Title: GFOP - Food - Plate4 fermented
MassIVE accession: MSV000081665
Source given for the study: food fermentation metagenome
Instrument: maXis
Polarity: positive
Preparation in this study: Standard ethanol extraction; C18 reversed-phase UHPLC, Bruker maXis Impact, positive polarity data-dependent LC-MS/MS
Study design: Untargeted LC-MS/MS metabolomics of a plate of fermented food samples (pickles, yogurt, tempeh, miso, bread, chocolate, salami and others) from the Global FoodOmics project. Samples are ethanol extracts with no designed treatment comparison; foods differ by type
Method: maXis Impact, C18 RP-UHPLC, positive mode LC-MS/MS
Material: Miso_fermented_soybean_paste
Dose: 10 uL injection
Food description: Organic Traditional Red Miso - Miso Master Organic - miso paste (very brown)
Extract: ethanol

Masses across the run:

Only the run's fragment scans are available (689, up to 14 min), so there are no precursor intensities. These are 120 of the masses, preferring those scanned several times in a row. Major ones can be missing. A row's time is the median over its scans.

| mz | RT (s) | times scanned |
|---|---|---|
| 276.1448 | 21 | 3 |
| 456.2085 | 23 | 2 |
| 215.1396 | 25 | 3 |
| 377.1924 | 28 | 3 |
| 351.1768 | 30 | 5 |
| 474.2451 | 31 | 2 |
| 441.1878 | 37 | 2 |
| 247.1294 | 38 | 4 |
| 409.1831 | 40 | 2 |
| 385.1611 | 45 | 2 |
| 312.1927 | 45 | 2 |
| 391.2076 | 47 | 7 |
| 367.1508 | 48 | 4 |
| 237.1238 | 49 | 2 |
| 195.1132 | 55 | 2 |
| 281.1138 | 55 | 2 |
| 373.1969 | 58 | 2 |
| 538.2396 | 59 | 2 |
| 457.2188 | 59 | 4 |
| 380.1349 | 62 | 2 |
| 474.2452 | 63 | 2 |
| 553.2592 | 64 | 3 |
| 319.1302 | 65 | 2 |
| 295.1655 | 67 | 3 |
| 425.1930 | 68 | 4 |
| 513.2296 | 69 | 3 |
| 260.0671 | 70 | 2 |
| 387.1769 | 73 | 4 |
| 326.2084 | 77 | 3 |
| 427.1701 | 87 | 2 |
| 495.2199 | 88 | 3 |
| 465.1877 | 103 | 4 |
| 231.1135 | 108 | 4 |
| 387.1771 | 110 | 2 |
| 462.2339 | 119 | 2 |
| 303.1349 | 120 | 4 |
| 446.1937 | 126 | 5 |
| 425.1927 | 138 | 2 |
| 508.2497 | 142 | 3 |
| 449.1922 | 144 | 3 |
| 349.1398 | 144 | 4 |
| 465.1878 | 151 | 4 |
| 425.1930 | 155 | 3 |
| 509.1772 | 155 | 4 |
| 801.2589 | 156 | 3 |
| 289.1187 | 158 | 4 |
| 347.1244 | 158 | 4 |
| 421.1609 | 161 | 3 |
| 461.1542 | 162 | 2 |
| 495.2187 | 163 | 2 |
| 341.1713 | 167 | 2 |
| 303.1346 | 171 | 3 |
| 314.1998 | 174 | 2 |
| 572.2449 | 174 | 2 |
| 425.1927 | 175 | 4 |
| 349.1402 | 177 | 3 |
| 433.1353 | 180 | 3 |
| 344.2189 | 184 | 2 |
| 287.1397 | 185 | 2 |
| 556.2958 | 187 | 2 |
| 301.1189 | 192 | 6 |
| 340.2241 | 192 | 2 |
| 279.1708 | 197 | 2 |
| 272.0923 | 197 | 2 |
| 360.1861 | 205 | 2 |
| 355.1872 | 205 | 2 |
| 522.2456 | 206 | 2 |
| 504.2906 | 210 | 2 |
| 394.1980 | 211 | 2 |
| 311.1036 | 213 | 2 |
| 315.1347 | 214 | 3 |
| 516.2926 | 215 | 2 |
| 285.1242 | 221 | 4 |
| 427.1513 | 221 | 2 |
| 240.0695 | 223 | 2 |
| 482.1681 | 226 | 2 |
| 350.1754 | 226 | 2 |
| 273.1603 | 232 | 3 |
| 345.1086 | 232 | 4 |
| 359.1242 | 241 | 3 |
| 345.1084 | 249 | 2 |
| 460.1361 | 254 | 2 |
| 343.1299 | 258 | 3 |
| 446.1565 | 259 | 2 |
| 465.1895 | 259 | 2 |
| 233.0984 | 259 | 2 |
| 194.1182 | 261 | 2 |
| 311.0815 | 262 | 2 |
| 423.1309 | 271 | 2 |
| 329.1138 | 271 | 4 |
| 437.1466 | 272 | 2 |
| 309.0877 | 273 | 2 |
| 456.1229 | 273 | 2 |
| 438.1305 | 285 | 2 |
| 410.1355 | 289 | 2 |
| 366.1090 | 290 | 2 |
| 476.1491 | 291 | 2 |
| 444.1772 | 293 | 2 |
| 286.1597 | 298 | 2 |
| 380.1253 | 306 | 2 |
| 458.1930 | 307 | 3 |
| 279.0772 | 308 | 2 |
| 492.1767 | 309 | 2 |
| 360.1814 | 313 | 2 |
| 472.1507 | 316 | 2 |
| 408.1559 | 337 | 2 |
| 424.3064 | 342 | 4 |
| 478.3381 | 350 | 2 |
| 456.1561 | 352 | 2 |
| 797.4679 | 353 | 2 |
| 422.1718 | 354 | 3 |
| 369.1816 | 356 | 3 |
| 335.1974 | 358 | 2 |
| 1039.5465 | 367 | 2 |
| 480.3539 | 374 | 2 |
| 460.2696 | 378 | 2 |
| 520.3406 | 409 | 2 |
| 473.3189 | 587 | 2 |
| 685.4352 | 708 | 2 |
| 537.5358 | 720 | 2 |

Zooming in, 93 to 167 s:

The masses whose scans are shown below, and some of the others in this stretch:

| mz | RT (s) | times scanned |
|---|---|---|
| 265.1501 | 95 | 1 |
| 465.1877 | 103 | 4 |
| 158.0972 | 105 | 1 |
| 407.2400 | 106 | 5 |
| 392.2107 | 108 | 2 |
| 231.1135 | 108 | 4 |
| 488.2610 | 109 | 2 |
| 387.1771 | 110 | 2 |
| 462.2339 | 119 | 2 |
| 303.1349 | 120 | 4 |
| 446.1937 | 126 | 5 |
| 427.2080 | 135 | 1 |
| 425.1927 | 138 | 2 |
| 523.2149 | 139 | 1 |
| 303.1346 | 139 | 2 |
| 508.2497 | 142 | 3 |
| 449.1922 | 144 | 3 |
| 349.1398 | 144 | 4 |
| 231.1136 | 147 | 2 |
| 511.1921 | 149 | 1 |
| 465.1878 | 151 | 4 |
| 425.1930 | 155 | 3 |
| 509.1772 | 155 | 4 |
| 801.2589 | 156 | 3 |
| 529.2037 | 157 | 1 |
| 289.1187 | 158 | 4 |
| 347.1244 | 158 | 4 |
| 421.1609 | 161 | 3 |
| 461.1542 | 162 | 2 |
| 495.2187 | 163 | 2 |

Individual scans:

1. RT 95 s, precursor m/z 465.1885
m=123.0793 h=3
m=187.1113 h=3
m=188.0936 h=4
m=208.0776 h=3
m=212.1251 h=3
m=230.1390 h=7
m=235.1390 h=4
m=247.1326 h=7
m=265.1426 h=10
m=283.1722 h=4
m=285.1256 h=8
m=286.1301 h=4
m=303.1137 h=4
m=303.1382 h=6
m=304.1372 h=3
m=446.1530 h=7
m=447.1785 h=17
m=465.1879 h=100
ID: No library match. No confident formula. Losses from the precursor: H2O to 447.1785, C6H12O6 to 285.1256.

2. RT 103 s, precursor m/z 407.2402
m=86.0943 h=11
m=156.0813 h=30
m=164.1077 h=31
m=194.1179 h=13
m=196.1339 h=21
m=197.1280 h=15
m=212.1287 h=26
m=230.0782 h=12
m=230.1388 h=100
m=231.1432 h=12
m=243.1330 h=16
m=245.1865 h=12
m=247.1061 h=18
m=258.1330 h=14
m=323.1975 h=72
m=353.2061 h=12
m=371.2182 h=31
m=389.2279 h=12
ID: Ion formula probably C18H35N2O8+. Confidence 0.89.
Fragment ions:
  156.0813: C11H10N+
  164.1077: C10H14NO+
  194.1179: C11H16NO2+
  196.1339: C11H18NO2+
  212.1287: C11H18NO3+
  230.0782: C10H14O6+•
  230.1388: C11H20NO4+
  245.1865: C12H25N2O3+
  323.1975: C17H27N2O4+
  371.2182: C18H31N2O6+ loss of 2 H2O

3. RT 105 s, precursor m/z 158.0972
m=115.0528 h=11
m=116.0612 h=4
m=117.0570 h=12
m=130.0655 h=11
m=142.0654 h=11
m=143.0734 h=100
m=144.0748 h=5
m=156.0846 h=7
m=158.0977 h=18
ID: Ion formula C11H12N+; adduct and structure open. Possibly formed in the source. Confidence 1.00.
Fragment ions:
  117.0570: C8H7N+•
  130.0655: C9H8N+ loss of C2H4
  142.0654: C10H8N+ loss of CH4
  143.0734: C10H9N+•
  158.0977: C11H12N+ (precursor)

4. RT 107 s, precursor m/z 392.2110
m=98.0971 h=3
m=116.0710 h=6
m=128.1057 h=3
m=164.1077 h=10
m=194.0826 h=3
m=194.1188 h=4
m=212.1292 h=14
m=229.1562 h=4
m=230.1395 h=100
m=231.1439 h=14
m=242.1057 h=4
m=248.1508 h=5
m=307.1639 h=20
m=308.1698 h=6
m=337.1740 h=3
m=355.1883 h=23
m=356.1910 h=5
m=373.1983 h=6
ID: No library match. Tentative formulas, best first: C18H34NO6S+ 0.47. Fragments with one fitting formula: 164.1077 C10H14NO+, 116.0710 C5H10NO2+.

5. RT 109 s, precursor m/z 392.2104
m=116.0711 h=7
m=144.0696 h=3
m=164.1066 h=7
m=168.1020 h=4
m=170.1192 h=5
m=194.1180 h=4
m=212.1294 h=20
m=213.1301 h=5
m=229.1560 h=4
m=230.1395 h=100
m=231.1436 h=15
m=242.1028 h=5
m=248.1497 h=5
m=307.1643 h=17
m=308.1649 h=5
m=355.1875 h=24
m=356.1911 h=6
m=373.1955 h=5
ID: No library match. Tentative formulas, best first: C18H34NO6S+ 0.09. Fragments with one fitting formula: 116.0711 C5H10NO2+.

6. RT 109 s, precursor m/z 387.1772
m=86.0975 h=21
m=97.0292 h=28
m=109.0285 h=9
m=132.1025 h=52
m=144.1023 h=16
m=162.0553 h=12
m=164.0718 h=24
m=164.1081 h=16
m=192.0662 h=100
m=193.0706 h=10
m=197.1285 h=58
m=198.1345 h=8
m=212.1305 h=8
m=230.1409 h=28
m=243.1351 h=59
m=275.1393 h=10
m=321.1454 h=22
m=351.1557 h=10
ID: Ion formula probably C17H27N2O8+. Confidence 0.64.
Fragment ions:
  86.0975: C5H12N+
  97.0292: C5H5O2+
  109.0285: C6H5O2+
  132.1025: C6H14NO2+
  144.1023: C7H14NO2+
  162.0553: C9H8NO2+
  164.0718: C9H10NO2+
  164.1081: C10H14NO+
  192.0662: C10H10NO3+
  197.1285: C10H17N2O2+
  243.1351: C11H19N2O4+
  275.1393: C15H19N2O3+
  321.1454: C16H21N2O5+
  351.1557: C17H23N2O6+ loss of 2 H2O

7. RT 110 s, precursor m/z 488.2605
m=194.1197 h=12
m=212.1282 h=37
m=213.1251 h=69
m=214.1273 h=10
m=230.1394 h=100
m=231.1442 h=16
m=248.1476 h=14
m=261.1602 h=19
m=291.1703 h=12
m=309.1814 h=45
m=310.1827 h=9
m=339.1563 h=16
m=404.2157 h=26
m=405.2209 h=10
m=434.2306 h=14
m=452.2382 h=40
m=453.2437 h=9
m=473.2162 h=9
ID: C22H38N3O9+; most likely C22H37N3O9 as [M+H]+. No structure assigned. Confidence 0.82.
Possible structures for C22H37N3O9 [M+H]+ (probability):
  9% CC(C)CC(NCC(=O)C(O)C(O)C(O)CO)C(=O)N1CCCC1C(=O)N1CCCC1C(=O)O (in silico)
  5% CCC(C)C(NCC(=O)C(O)C(O)C(O)CO)C(=O)N1CCCC1C(=O)N1CCCC1C(=O)O (in silico)
  86% not listed
Fragment ions:
  212.1282: C11H18NO3+
  230.1394: C11H20NO4+
  261.1602: C15H21N2O2+
  291.1703: C16H23N2O3+
  309.1814: C16H25N2O4+
  339.1563: C16H23N2O6+
  404.2157: C18H32N2O8+•
  434.2306: C22H32N3O6+ loss of 3 H2O

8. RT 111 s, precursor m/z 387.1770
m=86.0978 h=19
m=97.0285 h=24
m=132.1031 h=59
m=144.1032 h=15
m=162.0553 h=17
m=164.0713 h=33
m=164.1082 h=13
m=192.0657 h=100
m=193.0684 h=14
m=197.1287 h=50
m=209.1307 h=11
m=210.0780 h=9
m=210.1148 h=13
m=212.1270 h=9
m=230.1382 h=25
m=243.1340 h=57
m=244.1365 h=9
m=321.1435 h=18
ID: Ion formula probably C17H27N2O8+. Confidence 0.64.
Fragment ions:
  97.0285: C5H5O2+
  132.1031: C6H14NO2+
  144.1032: C7H14NO2+
  162.0553: C9H8NO2+
  164.0713: C9H10NO2+
  164.1082: C10H14NO+
  192.0657: C10H10NO3+
  197.1287: C10H17N2O2+
  210.1148: C14H14N2+•
  243.1340: C11H19N2O4+

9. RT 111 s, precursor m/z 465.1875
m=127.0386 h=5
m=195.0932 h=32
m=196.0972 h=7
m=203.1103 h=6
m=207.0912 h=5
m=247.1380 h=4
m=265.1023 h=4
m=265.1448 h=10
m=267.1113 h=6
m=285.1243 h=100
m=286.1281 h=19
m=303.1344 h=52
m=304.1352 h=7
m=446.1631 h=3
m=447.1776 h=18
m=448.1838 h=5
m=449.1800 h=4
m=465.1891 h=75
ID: C22H29N2O9+; most likely C22H28N2O9 as [M+H]+. No structure assigned. Confidence 0.94.
Fragment ions:
  127.0386: C6H7O3+
  195.0932: C13H11N2+
  265.1448: C15H21O4+
  285.1243: C16H17N2O3+
  303.1344: C16H19N2O4+
  447.1776: C22H27N2O8+ loss of H2O
  465.1891: C22H29N2O9+ (precursor)

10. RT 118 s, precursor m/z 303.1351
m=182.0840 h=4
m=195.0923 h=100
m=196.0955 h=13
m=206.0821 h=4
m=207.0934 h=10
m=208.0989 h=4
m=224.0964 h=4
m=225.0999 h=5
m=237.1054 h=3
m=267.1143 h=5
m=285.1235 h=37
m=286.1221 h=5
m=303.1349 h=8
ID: Tentatively Aspergillspin B, OCC(O)C(O)CC(O)c1nccc2c1[nH]c1ccccc12 (C16H18N2O4, [M+H]+). Confidence 0.63. Class: Harmala alkaloids.
Possible structures for C16H18N2O4 [M+H]+ (probability):
  63% Aspergillspin B, OCC(O)C(O)CC(O)c1nccc2c1[nH]c1ccccc12
  37% not listed
Fragment ions:
  195.0923: C13H11N2+
  267.1143: C16H15N2O2+ loss of 2 H2O
  285.1235: C16H17N2O3+ loss of H2O
  303.1349: C16H19N2O4+ (precursor)

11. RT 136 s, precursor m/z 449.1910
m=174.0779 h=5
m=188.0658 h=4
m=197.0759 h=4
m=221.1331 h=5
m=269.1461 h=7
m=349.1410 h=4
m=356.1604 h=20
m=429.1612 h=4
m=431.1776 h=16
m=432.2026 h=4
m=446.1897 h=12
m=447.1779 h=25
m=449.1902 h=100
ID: Ion formula C20H30N2NaO8+; adduct and structure open. This ion alone may not settle the call.

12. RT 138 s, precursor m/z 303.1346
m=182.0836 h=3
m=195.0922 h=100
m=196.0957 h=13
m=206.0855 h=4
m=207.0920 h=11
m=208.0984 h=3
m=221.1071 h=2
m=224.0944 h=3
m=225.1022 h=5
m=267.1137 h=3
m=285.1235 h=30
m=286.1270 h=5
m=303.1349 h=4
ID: Ion formula C16H19N2O4+; adduct and structure open. Confidence 1.00.
Fragment ions:
  195.0922: C13H11N2+
  207.0920: C14H11N2+
  225.1022: C14H13N2O+ loss of C2H6O3
  285.1235: C16H17N2O3+ loss of H2O
  303.1349: C16H19N2O4+ (precursor)

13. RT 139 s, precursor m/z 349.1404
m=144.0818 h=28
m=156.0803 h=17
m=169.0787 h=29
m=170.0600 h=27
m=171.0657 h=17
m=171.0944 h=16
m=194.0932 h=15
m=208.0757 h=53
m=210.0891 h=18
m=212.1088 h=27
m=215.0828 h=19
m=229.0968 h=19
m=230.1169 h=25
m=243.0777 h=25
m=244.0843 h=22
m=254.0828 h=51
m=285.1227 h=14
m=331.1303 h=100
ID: C17H21N2O6+; most likely C17H20N2O6 as [M+H]+. No structure assigned. Confidence 0.72.
Fragment ions:
  144.0818: C10H10N+
  170.0600: C11H8NO+
  171.0657: C8H11O4+
  208.0757: C14H10NO+
  210.0891: C11H14O4+•
  215.0828: C12H11N2O2+
  243.0777: C13H11N2O3+
  244.0843: C13H12N2O3+•
  254.0828: C15H12NO3+
  331.1303: C17H19N2O5+ loss of H2O

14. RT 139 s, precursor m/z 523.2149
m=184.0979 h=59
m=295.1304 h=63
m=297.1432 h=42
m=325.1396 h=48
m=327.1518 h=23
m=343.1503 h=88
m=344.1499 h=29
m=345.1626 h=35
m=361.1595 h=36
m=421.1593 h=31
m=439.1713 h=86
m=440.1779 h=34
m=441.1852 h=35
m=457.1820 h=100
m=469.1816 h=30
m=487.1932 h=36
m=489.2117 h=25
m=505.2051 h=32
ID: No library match. No confident formula. Losses from the precursor: H2O to 505.2051, 2 H2O to 487.1932, C6H12O6 to 343.1503.

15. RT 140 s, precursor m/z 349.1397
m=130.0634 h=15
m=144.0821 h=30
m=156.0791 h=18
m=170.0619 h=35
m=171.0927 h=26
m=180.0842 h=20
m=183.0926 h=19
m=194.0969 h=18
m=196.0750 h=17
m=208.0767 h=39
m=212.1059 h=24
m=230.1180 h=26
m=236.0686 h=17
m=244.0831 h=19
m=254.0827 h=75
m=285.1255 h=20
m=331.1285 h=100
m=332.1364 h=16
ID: C17H21N2O6+; most likely C17H20N2O6 as [M+H]+. No structure assigned. Confidence 0.73.
Fragment ions:
  144.0821: C10H10N+
  171.0927: C11H11N2+
  183.0926: C12H11N2+
  194.0969: C14H12N+
  208.0767: C14H10NO+
  212.1059: C11H16O4+•
  230.1180: C14H16NO2+
  236.0686: C12H12O5+•
  244.0831: C10H14NO6+
  254.0827: C15H12NO3+

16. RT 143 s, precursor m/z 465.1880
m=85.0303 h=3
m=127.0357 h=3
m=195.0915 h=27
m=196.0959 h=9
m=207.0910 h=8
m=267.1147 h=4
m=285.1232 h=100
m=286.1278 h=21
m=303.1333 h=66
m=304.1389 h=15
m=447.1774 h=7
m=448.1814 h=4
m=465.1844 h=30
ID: C22H29N2O9+; most likely C22H28N2O9 as [M+H]+. No structure assigned.

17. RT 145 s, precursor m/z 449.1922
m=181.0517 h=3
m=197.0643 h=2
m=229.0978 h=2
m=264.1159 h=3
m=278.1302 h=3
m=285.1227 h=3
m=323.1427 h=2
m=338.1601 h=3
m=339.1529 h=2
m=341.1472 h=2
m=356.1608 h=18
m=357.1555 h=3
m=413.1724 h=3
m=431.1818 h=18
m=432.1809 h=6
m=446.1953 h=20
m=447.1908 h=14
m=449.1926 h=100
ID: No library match. No confident formula. Losses from the precursor: H2O to 431.1818, 2 H2O to 413.1724.

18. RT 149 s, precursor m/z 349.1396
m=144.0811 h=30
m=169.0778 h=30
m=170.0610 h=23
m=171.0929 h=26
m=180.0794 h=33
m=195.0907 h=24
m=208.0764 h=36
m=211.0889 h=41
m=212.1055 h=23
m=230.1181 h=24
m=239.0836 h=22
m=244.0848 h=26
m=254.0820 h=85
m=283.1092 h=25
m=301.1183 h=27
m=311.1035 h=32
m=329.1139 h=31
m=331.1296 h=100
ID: C17H21N2O6+; most likely C17H20N2O6 as [M+H]+. No structure assigned. Confidence 0.72.
Fragment ions:
  144.0811: C10H10N+
  170.0610: C11H8NO+
  171.0929: C11H11N2+
  180.0794: C10H12O3+•
  208.0764: C14H10NO+
  212.1055: C11H16O4+•
  230.1181: C14H16NO2+
  244.0848: C13H12N2O3+•
  254.0820: C15H12NO3+
  283.1092: C16H15N2O3+
  301.1183: C16H17N2O4+ loss of CH4O2
  331.1296: C17H19N2O5+ loss of H2O

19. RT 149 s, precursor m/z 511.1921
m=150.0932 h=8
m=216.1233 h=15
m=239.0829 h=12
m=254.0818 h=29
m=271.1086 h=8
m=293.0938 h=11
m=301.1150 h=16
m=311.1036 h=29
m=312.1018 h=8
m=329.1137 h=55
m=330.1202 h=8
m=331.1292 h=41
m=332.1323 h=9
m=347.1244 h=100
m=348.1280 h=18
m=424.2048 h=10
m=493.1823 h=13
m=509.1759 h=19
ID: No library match. No confident formula. Losses from the precursor: H2O to 493.1823, C6H12O6 to 331.1292.

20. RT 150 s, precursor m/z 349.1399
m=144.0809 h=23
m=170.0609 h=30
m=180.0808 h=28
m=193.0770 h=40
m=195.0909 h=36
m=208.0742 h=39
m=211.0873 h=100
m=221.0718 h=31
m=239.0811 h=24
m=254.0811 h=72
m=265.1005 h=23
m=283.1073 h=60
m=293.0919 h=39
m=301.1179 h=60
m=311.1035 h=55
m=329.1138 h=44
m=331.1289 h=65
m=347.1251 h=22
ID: Ion formula probably C17H21N2O6+. A better scan would help confirm this. Confidence 0.72.
Fragment ions:
  144.0809: C10H10N+
  170.0609: C11H8NO+
  180.0808: C13H10N+
  208.0742: C11H12O4+•
  211.0873: C13H11N2O+
  221.0718: C14H9N2O+
  254.0811: C15H12NO3+
  331.1289: C17H19N2O5+ loss of H2O

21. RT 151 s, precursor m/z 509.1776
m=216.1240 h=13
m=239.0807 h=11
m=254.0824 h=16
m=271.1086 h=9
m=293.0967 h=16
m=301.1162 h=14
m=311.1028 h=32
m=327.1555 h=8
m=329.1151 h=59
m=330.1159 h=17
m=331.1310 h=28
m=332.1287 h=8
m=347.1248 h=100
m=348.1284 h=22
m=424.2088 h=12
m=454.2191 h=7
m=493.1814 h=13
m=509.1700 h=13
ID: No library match. No confident formula. Losses from the precursor: C6H10O5 to 347.1248, C6H12O6 to 329.1151.

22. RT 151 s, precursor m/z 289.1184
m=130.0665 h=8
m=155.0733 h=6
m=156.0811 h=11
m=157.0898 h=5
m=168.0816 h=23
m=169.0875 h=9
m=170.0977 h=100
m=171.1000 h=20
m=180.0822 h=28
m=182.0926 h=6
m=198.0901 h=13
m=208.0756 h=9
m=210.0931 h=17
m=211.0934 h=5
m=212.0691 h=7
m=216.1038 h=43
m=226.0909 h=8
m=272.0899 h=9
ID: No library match. No confident formula. Fragments with one fitting formula: 168.0816 C12H10N+, 156.0811 C11H10N+.

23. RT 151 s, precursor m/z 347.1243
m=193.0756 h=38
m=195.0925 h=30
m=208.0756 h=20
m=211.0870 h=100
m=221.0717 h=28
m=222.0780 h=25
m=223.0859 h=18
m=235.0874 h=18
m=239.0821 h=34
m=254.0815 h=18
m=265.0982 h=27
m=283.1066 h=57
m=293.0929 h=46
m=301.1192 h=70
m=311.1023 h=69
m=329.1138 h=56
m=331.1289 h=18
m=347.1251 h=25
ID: Ion formula C17H19N2O6+; adduct and structure open. Confidence 1.00.
Fragment ions:
  195.0925: C13H11N2+
  208.0756: C14H10NO+
  211.0870: C13H11N2O+
  221.0717: C14H9N2O+
  235.0874: C15H11N2O+
  239.0821: C14H11N2O2+
  254.0815: C15H12NO3+ loss of C2H7NO3
  265.0982: C16H13N2O2+
  283.1066: C13H17NO6+•
  293.0929: C17H13N2O3+ loss of 3 H2O
  301.1192: C16H17N2O4+ loss of CH2O2
  329.1138: C17H17N2O5+ loss of H2O
  347.1251: C17H19N2O6+ (precursor)

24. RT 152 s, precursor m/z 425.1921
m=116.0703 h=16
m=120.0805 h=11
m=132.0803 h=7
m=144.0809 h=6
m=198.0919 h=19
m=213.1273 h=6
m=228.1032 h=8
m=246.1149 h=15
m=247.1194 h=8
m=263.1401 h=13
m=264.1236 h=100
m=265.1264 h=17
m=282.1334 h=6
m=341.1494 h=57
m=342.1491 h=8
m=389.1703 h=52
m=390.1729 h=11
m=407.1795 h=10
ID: C20H29N2O8+; most likely C20H28N2O8 as [M+H]+. No structure assigned.

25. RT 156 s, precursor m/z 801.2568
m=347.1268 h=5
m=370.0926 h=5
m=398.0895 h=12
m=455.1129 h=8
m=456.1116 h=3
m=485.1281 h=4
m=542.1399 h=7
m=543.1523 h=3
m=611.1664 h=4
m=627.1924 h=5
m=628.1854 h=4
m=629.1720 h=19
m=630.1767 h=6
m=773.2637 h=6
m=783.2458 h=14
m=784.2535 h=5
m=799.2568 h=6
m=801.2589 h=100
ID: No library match. No confident formula. Losses from the precursor: H2O to 783.2458, CO to 773.2637.

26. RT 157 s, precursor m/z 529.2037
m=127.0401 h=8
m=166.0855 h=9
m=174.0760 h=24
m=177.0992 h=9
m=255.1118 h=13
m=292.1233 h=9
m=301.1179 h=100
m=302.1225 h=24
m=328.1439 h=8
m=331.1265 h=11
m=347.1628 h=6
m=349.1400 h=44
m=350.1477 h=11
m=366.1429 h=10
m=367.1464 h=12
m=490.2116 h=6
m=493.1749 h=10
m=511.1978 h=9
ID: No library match. No confident formula. Losses from the precursor: C6H12O6 to 349.1400.

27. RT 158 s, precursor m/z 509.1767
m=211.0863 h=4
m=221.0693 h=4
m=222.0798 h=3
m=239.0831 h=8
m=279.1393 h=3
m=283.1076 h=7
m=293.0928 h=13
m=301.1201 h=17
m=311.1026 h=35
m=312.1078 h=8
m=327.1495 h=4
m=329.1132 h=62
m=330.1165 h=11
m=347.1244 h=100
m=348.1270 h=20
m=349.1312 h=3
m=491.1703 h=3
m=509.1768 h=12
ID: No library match. No confident formula. Losses from the precursor: C6H10O5 to 347.1244, C6H12O6 to 329.1132.

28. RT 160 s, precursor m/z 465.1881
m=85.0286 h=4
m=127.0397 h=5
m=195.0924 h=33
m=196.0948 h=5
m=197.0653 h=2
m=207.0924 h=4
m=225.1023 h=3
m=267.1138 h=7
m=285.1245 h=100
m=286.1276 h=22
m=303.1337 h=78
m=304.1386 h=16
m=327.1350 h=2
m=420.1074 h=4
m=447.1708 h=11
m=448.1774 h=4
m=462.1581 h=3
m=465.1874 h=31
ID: C22H29N2O9+; most likely C22H28N2O9 as [M+H]+. No structure assigned. Confidence 0.95.
Fragment ions:
  127.0397: C6H7O3+
  195.0924: C13H11N2+
  207.0924: C14H11N2+
  267.1138: C16H15N2O2+
  285.1245: C16H17N2O3+
  465.1874: C22H29N2O9+ (precursor)

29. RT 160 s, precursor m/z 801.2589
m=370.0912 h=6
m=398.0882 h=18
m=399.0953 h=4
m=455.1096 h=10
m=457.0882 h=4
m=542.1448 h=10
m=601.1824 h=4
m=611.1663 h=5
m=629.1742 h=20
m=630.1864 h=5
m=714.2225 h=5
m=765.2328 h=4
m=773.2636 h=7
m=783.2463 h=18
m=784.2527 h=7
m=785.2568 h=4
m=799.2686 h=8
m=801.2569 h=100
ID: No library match. No confident formula. Losses from the precursor: CO to 773.2636.

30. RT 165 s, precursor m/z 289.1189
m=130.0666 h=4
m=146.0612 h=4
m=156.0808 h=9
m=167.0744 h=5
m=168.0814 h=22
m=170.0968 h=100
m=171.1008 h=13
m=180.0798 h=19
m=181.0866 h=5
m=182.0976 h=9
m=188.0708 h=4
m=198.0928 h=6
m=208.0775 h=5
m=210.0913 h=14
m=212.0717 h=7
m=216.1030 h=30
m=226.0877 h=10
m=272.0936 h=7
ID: C15H17N2O4+; most likely C15H16N2O4 as [M+H]+. No structure assigned. Confidence 0.99.
Possible structures for C15H16N2O4 [M+H]+ (probability):
  49% O=C(O)CCC1NC(C(=O)O)Cc2c1[nH]c1ccccc21
  9% O=C(O)CCC1(C(=O)O)NCCc2c1[nH]c1ccccc21
  42% not listed
Fragment ions:
  146.0612: C9H8NO+
  156.0808: C11H10N+
  168.0814: C12H10N+
  170.0968: C12H12N+
  181.0866: C10H13O3+
  182.0976: C13H12N+
  198.0928: C13H12NO+ loss of C2H5NO3
  210.0913: C14H12NO+ loss of CH5NO3
  212.0717: C13H10NO2+ loss of C2H7NO2
  216.1030: C13H14NO2+ loss of C2H3NO2
  226.0877: C14H12NO2+ loss of CH5NO2

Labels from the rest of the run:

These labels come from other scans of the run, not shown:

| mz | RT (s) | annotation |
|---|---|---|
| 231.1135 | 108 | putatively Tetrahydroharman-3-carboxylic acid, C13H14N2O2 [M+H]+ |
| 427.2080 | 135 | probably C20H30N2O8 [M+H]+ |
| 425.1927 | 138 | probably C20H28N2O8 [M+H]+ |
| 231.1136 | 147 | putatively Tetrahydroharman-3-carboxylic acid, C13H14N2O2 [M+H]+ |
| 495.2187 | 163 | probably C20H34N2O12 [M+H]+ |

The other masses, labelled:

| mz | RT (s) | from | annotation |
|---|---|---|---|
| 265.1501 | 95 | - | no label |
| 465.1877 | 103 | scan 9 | probably C22H28N2O9 [M+H]+ |
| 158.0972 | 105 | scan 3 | C11H12N+ |
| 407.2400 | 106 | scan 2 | tentatively C18H35N2O8+ |
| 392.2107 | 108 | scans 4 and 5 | no label |
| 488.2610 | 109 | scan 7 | probably C22H37N3O9 [M+H]+ |
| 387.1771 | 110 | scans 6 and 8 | tentatively C17H27N2O8+ |
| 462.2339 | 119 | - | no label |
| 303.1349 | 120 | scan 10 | tentatively Aspergillspin B, C16H18N2O4 [M+H]+ |
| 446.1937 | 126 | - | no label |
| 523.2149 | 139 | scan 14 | no label |
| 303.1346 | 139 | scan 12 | C16H19N2O4+ |
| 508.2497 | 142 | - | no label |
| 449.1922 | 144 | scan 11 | probably C20H30N2NaO8+ |
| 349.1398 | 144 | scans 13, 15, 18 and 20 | probably C17H20N2O6 [M+H]+ |
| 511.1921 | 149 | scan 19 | no label |
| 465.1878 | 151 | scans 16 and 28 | probably C22H28N2O9 [M+H]+ |
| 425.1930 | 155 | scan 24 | probably C20H28N2O8 [M+H]+ |
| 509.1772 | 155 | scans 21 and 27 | no label |
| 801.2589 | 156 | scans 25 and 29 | no label |
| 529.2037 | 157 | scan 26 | no label |
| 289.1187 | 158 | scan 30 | probably C15H16N2O4 [M+H]+ |
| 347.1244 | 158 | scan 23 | C17H19N2O6+ |
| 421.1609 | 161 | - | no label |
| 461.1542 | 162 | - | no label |